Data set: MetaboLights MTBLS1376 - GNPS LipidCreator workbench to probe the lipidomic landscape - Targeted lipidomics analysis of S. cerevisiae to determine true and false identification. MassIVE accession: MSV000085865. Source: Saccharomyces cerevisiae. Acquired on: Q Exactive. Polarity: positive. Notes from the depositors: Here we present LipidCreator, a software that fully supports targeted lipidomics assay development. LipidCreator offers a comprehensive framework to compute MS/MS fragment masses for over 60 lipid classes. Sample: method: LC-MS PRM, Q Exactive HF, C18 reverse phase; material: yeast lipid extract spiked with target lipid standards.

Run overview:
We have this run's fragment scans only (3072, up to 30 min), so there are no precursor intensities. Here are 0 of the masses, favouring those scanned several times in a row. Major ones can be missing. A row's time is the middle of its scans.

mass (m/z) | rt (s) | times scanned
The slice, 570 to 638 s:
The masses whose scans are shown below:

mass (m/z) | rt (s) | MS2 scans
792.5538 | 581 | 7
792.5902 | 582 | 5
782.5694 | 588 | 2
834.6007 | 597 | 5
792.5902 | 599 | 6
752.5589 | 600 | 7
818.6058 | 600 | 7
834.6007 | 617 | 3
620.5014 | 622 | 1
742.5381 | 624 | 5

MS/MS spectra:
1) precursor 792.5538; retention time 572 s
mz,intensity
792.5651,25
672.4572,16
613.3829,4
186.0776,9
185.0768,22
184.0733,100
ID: Ion formula C45H79NO8P+; adduct and structure open. Estimated probability 0.97.

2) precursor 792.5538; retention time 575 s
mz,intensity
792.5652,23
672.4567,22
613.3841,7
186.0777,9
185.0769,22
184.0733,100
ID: Ion formula C45H79NO8P+; adduct and structure open. Estimated probability 0.97.

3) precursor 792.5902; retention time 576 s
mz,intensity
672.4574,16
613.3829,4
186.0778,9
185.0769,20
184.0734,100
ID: Lipid: PC O-38:6 (C46H82NO7P, [M+H]+).

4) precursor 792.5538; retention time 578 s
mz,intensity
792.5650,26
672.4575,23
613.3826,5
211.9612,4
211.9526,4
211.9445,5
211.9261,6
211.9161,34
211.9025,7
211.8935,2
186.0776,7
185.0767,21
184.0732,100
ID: Ion formula C45H79NO8P+; adduct and structure open. Estimated probability 0.99.

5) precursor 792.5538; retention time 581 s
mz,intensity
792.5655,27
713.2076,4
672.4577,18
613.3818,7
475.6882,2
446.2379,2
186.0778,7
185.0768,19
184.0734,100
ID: Ion formula C45H79NO8P+; adduct and structure open. Estimated probability 0.97.

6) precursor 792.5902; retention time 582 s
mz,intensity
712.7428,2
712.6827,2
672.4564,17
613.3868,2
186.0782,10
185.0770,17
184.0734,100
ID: ether phosphatidylcholine; PC O-38:6; C46H82NO7P; [M+H]+. Only the total of carbons and double bonds is known.

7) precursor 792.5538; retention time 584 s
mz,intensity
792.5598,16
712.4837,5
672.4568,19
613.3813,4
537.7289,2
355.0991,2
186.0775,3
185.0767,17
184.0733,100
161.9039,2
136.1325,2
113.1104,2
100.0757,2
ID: Ion formula C45H79NO8P+; adduct and structure open. Estimated probability 0.95.

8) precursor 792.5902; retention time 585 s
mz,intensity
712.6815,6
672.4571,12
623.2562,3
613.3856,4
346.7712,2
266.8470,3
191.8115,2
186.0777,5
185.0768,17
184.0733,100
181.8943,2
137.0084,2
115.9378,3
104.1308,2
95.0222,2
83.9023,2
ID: ether phosphatidylcholine; PC O-38:6; C46H82NO7P; [M+H]+. Only the total of carbons and double bonds is known.

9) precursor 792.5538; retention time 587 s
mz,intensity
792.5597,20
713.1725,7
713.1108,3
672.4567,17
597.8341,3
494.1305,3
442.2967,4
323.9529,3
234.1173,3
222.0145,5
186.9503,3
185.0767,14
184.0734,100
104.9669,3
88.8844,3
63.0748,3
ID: Ion formula C45H79NO8P+; adduct and structure open. Estimated probability 1.00.
Annotated peaks:
792.5597 = C45H79NO8P+ precursor
442.2967 = C27H40NO4+

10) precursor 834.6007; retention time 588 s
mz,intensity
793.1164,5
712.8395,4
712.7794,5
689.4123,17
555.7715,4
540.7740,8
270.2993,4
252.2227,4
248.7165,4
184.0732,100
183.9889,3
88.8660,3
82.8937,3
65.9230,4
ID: Fragments are those of a phosphatidylcholine. Mass fits PC 40:6, C48H84NO8P, as [M+H]+. Sum composition; the individual chains are not resolved.

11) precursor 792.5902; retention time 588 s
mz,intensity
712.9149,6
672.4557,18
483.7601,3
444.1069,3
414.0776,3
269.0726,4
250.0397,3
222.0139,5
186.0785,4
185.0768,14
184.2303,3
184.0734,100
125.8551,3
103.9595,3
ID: ether phosphatidylcholine; PC O-38:6; C46H82NO7P; [M+H]+.

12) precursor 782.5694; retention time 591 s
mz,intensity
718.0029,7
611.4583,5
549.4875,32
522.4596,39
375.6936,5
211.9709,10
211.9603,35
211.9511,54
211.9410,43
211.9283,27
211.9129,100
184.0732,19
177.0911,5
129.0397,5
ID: Ion formula probably C44H81NO8P+. Some main peaks are unassigned, so the spectrum may be mixed.

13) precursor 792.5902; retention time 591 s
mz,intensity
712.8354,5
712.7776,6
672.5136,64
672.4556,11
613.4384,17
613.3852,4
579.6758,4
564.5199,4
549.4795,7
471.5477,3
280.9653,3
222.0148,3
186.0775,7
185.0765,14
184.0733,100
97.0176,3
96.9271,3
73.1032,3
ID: Lipid: PC O-38:6 (C46H82NO7P, [M+H]+).
Annotated peaks:
672.5136 = C41H71NO4P+

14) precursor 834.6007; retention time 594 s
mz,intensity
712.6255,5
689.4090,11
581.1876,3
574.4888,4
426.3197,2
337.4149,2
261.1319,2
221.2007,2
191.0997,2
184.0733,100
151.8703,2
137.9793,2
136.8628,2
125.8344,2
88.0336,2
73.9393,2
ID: [M+H]+ of PC 40:6, C48H84NO8P (rule-based lipid annotation). Only the total of carbons and double bonds is known.
Annotated peaks:
712.6255 = C46H82NO4+

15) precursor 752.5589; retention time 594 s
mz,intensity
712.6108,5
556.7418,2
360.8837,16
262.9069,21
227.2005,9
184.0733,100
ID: Ion formula probably C43H79NO7P+. Estimated probability 0.79.
Annotated peaks:
227.2005 = C14H27O2+

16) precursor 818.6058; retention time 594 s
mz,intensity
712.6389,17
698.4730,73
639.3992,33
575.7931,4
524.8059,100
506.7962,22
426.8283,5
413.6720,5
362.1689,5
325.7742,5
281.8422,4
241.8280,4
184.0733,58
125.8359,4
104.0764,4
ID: ether phosphatidylcholine; PC O-40:7; C48H84NO7P; [M+H]+.
Annotated peaks:
712.6389 = C47H84O4+•

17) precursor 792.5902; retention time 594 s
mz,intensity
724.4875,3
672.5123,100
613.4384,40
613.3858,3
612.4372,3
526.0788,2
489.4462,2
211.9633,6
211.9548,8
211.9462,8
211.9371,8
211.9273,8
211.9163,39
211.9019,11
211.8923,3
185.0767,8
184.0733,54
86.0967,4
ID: Lipid: PC O-38:6 (C46H82NO7P, [M+H]+).
Annotated peaks:
672.5123 = C41H71NO4P+

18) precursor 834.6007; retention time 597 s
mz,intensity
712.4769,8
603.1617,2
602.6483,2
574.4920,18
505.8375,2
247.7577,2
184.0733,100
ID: PC 40:6, C48H84NO8P, [M+H]+; phosphatidylcholine by its class-specific fragments.

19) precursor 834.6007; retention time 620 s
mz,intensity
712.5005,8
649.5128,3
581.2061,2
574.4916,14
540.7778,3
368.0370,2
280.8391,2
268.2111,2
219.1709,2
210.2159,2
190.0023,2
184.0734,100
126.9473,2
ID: Level 3: PC 40:6 | C48H84NO8P | [M+H]+. Sum composition; the individual chains are not resolved.

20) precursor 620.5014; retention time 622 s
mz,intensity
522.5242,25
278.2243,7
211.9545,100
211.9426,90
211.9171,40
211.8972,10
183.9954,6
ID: Ion formula probably C34H71NO6P+. Some main peaks are unassigned, so the spectrum may be mixed.

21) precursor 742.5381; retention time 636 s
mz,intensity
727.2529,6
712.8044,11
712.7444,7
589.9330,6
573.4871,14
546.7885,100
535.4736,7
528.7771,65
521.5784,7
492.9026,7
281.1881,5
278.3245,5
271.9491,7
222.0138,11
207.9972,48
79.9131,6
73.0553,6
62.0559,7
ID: Ion formula probably C41H77NO8P+. Some main peaks are unassigned, so the spectrum may be mixed.

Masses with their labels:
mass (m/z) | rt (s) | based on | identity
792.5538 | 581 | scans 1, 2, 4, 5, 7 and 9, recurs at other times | C45H79NO8P+ (perhaps background, or a peak's tail)
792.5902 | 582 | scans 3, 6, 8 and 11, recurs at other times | PC O-38:6, C46H82NO7P [M+H]+ (perhaps background, or a peak's tail)
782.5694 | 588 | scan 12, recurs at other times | tentatively C44H81NO8P+ (the spectrum may be mixed) (perhaps background, or a peak's tail)
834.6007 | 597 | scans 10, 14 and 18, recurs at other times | PC 40:6, C48H84NO8P [M+H]+ (perhaps background, or a peak's tail)
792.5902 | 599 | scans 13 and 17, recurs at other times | PC O-38:6, C46H82NO7P [M+H]+ (perhaps background, or a peak's tail)
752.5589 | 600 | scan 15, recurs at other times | tentatively C43H79NO7P+ (perhaps background, or a peak's tail)
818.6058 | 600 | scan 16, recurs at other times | PC O-40:7, C48H84NO7P [M+H]+ (perhaps background, or a peak's tail)
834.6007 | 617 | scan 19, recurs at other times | PC 40:6, C48H84NO8P [M+H]+ (perhaps background, or a peak's tail)
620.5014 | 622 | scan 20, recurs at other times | tentatively C34H71NO6P+ (the spectrum may be mixed) (perhaps background, or a peak's tail)
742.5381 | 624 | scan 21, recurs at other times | tentatively C41H77NO8P+ (the spectrum may be mixed) (perhaps background, or a peak's tail)